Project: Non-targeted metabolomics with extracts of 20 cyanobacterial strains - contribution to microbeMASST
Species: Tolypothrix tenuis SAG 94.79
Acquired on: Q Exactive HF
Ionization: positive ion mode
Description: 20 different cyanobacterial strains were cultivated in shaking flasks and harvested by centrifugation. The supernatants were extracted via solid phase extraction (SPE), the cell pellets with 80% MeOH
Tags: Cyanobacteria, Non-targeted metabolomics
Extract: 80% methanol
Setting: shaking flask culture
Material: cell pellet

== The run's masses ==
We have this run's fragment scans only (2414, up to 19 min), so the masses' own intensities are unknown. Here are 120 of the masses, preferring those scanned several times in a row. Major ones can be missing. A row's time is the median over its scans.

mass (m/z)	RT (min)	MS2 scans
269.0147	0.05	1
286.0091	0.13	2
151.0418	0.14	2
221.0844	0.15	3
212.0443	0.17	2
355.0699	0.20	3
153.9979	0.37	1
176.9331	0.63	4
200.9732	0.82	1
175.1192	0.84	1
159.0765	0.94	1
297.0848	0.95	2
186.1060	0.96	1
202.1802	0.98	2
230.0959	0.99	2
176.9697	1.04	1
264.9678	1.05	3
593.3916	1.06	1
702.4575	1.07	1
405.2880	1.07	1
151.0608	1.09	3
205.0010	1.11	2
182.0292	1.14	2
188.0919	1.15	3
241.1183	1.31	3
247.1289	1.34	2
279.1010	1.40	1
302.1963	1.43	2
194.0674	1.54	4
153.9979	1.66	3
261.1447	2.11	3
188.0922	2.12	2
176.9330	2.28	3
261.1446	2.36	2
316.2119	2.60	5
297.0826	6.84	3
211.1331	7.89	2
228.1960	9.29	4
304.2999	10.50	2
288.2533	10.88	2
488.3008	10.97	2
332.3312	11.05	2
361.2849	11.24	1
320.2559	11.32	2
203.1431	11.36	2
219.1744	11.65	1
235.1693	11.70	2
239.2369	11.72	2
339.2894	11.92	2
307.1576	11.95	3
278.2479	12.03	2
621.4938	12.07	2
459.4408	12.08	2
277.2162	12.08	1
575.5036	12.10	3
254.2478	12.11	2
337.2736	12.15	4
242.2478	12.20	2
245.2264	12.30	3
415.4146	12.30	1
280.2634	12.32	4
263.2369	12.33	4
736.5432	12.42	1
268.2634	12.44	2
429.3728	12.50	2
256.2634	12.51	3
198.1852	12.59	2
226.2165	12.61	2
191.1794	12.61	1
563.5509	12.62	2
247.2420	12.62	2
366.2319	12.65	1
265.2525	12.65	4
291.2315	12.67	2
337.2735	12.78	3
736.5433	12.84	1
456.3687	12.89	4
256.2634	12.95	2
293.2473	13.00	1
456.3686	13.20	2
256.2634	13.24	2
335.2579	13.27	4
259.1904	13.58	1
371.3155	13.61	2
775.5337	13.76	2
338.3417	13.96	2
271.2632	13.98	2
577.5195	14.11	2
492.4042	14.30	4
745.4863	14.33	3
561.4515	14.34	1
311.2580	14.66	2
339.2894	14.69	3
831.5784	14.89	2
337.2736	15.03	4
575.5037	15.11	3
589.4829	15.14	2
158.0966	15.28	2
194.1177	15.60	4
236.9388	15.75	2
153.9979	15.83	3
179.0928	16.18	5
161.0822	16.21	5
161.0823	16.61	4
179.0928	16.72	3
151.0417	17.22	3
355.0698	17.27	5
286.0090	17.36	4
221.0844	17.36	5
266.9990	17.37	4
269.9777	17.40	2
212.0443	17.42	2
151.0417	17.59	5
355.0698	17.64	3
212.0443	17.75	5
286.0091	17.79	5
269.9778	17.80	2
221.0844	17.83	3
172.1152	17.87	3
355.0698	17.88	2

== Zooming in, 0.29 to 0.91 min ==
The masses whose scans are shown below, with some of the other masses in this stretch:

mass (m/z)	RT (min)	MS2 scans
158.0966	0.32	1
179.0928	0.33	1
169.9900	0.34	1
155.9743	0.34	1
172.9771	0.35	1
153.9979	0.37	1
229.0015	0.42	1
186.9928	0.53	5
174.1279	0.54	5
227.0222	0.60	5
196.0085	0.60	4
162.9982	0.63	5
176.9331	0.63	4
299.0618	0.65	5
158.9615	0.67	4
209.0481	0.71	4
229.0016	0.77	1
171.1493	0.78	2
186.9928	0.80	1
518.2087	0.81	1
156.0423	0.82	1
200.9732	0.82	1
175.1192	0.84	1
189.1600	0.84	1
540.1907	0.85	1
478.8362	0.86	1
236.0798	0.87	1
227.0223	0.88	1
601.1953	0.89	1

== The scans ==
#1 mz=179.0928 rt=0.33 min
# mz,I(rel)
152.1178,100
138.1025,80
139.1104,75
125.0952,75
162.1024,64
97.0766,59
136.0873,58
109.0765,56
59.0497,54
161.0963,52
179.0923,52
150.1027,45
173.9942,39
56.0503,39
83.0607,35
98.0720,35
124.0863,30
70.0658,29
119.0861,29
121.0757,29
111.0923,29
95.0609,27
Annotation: The ion is C8H11N4O+. A better scan would help confirm this.

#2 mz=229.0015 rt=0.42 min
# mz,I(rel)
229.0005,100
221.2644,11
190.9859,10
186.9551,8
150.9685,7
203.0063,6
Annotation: Likely inorganic or metal-containing ion. (p = 0.65)

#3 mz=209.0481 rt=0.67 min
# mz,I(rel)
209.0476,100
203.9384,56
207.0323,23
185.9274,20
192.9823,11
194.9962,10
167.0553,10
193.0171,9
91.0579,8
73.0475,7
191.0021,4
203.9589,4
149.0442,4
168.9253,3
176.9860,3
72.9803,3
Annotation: Likely inorganic or metal-containing ion. A better scan would help confirm this. (p = 0.78)

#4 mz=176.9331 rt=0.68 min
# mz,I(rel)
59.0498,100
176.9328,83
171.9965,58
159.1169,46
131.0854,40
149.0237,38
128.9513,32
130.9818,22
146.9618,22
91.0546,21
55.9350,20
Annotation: No annotation.

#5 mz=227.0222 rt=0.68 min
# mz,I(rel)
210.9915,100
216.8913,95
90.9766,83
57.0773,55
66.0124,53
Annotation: Likely inorganic or metal-containing ion. A better scan would help confirm this. (p = 0.78)

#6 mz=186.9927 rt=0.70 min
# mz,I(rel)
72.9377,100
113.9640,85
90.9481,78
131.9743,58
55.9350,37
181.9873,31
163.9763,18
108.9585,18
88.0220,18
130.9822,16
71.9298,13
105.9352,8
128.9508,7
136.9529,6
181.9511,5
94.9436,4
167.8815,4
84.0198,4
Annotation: Likely inorganic or metal-containing ion. (p = 0.80)

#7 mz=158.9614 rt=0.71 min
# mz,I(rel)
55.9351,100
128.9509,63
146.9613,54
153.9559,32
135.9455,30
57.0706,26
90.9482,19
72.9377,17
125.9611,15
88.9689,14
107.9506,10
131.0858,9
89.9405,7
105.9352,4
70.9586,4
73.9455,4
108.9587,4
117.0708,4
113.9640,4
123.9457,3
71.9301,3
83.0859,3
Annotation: Likely salt cluster ion. (p = 0.80)

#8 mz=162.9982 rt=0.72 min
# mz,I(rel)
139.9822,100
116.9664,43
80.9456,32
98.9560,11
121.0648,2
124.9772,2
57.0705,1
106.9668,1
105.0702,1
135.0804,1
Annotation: Likely inorganic or metal-containing ion. (p = 0.80)

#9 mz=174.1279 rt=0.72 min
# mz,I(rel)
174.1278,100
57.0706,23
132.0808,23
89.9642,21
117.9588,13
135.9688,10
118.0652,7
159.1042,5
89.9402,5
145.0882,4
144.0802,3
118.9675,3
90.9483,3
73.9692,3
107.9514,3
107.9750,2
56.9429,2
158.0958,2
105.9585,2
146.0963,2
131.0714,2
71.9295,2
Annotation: Tentatively 2,2,4-Trimethyl-1,2-dihydroquinoline, CC1=CC(C)(C)Nc2ccccc21 (C12H15N, [M+H]+). (p = 0.60).
Peaks: 57.0706 C4H9+; 118.0652 C8H8N+ loss of C4H8; 132.0808 C9H10N+ loss of C3H6; 144.0802 C10H10N+ loss of C2H6; 145.0882 C10H11N+•; 146.0963 C10H12N+ loss of C2H4; 159.1042 C11H13N+•; 174.1278 precursor
Chance of each structure for C12H15N [M+H]+: 2,2,4-Trimethyl-1,2-dihydroquinoline, CC1=CC(C)(C)Nc2ccccc21, p=0.60; 3-tert-butyl-1H-indole, CC(C)(C)c1c[nH]c2ccccc12, p=0.06; 2-tert-butyl-3H-indole, CC(C)(C)C1=Nc2ccccc2C1, p=0.04; none of these, p=0.30

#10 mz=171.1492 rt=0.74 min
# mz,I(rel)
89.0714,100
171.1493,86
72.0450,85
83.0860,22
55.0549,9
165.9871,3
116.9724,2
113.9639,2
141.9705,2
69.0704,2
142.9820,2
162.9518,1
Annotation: Ion C9H19N2O+, likely [M+H]+ of C9H18N2O; structure open. (p = 0.90).
Peaks: 55.0549 C4H7+; 72.0450 C3H6NO+ loss of C6H13N; 83.0860 C6H11+ loss of C3H8N2O; 89.0714 C3H9N2O+ loss of C6H10; 171.1493 precursor
Chance of each structure for C9H18N2O [M+H]+: 3-Cyclohexyl-1,1-dimethylurea, CN(C)C(=O)NC1CCCCC1, p=0.28; none of these, p=0.72

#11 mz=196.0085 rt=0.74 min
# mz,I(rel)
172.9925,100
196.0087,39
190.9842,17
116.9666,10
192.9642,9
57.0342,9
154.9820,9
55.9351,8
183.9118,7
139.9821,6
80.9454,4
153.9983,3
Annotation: Likely inorganic or metal-containing ion. (p = 0.80)

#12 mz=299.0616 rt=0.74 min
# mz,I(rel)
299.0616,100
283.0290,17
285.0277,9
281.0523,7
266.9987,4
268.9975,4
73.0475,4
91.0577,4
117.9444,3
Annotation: Likely metal adduct ion. (p = 0.52)

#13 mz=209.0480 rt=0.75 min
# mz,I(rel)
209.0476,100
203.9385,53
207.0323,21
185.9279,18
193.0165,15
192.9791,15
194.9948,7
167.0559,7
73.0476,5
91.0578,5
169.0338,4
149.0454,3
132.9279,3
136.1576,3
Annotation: Likely inorganic or metal-containing ion. A better scan would help confirm this. (p = 0.78)

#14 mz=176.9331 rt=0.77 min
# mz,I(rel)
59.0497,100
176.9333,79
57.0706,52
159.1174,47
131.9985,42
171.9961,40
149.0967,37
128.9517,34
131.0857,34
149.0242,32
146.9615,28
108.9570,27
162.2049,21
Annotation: Unknown.

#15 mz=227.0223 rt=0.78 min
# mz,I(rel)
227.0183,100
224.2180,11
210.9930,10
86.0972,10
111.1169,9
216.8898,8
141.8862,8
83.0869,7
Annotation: Likely inorganic or metal-containing ion. A better scan would help confirm this. (p = 0.78)

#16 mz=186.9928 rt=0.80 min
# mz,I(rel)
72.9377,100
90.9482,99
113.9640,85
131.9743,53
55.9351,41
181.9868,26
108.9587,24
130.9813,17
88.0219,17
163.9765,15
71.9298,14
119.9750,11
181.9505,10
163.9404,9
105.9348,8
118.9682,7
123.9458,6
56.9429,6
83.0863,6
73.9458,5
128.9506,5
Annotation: Likely inorganic or metal-containing ion. (p = 0.80)

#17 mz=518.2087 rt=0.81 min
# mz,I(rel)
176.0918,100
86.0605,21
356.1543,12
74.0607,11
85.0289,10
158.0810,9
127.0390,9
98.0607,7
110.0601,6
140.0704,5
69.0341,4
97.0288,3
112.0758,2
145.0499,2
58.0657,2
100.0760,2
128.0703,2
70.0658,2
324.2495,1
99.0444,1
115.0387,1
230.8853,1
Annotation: Tentative composition C19H36NO15+. (p = 0.56).
Peaks: 74.0607 C3H8NO+; 85.0289 C4H5O2+; 86.0605 C4H8NO+; 98.0607 C5H8NO+; 110.0601 C6H8NO+; 127.0390 C6H7O3+; 140.0704 C7H10NO2+; 158.0810 C7H12NO3+; 176.0918 C7H14NO4+

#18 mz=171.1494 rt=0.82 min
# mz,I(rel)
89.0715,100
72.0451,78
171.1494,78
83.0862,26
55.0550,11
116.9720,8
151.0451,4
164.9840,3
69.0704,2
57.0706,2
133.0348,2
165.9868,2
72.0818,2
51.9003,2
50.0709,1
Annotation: Ion C9H19N2O+, likely [M+H]+ of C9H18N2O; structure open. (p = 0.89).
Peaks: 55.0550 C4H7+; 72.0451 C3H6NO+ loss of C6H13N; 83.0862 C6H11+ loss of C3H8N2O; 89.0715 C3H9N2O+ loss of C6H10; 171.1494 precursor
Chance of each structure for C9H18N2O [M+H]+: 3-Cyclohexyl-1,1-dimethylurea, CN(C)C(=O)NC1CCCCC1, p=0.28; none of these, p=0.72

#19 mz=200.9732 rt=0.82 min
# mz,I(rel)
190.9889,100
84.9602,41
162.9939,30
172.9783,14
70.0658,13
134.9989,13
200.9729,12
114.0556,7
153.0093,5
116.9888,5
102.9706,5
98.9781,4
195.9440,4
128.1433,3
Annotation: Reads as calcium adduct ion (CaC8H3NO3+). (p = 0.93)

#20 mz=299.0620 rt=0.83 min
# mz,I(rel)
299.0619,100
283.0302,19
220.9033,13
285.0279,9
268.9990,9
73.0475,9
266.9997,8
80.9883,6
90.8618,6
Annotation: Likely inorganic or metal-containing ion. A better scan would help confirm this. (p = 0.78)

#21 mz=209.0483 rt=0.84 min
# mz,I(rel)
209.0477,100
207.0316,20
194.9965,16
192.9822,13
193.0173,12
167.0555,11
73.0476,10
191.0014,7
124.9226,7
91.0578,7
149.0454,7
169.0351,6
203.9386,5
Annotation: Likely siloxane background ion. (p = 0.95)

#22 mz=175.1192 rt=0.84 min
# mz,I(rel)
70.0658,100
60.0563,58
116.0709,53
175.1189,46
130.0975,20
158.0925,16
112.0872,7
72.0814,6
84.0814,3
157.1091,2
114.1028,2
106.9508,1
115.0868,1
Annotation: [M+H]+, C6H14N4O2, N=C(N)NCCCC(N)C(=O)O, Arginine [level 2]. Class: Carboxylic acids and derivatives.
Peaks: 70.0658 C4H8N+; 72.0814 C4H10N+; 112.0872 C5H10N3+ loss of CH5NO2; 114.1028 C5H12N3+ loss of CH3NO2; 115.0868 C5H11N2O+ loss of CH4N2O; 116.0709 C5H10NO2+ loss of CH5N3; 130.0975 C5H12N3O+ loss of CH3NO; 157.1091 C6H13N4O+ loss of H2O; 158.0925 C6H12N3O2+ loss of NH3; 175.1189 precursor

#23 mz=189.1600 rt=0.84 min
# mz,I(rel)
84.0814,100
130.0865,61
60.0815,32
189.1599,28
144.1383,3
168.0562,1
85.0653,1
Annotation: The ion is C9H21N2O2+. (p = 1.00). Likely class: Carboxylic acids and derivatives.
Peaks: 60.0815 C3H10N+; 84.0814 C5H10N+; 130.0865 C6H12NO2+ loss of C3H9N; 189.1599 precursor

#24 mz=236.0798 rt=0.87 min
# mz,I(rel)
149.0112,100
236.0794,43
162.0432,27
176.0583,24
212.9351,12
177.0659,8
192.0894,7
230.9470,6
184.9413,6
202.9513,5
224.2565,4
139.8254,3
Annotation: Tentative composition C9H15KN3O2+. This ion alone may not settle the call. (p = 0.70).
Peaks: 149.0112 C5H6KN2O+ loss of C4H9NO; 162.0432 C6H9KN3+ loss of C3H6O2; 176.0583 C7H11KN3+ loss of C2H4O2; 192.0894 C8H15KN3+ loss of CO2; 236.0794 precursor

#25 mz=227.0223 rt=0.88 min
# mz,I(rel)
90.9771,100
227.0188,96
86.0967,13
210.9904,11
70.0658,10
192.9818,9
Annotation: Likely inorganic or metal-containing ion. (p = 0.80)

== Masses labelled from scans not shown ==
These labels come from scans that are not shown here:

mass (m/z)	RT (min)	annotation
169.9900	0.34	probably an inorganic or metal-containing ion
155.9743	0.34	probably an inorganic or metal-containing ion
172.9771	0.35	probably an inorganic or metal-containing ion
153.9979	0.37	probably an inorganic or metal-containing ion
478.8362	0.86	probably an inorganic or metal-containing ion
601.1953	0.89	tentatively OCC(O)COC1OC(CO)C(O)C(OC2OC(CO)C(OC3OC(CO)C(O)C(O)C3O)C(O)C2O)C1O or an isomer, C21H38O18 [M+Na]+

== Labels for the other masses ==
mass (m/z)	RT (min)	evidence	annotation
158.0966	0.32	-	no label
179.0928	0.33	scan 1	probably C8H11N4O+
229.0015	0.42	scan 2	probably an inorganic or metal-containing ion
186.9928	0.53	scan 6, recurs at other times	probably an inorganic or metal-containing ion (perhaps background, or a peak's tail)
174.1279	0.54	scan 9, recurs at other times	tentatively 2,2,4-Trimethyl-1,2-dihydroquinoline, C12H15N [M+H]+, usually a lab contaminant (perhaps background, or a peak's tail)
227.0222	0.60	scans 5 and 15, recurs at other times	probably an inorganic or metal-containing ion (perhaps background, or a peak's tail)
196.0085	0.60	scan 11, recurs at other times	probably an inorganic or metal-containing ion (perhaps background, or a peak's tail)
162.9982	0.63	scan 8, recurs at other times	probably an inorganic or metal-containing ion (perhaps background, or a peak's tail)
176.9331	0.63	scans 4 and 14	no label
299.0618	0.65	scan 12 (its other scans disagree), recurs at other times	probably a metal adduct ion (perhaps background, or a peak's tail)
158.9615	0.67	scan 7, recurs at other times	probably a salt cluster ion (perhaps background, or a peak's tail)
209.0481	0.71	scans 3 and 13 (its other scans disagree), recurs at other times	probably an inorganic or metal-containing ion (perhaps background, or a peak's tail)
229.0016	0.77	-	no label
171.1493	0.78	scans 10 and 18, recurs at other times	probably C9H18N2O [M+H]+ (perhaps background, or a peak's tail)
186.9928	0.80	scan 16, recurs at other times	probably an inorganic or metal-containing ion (perhaps background, or a peak's tail)
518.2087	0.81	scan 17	tentatively C19H36NO15+
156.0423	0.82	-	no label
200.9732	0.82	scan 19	probably a calcium adduct ion
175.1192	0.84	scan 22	putatively Arginine, C6H14N4O2 [M+H]+
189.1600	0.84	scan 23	C9H21N2O2+
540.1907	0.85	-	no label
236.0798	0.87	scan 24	tentatively C9H15KN3O2+
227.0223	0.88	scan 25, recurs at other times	probably an inorganic or metal-containing ion (perhaps background, or a peak's tail)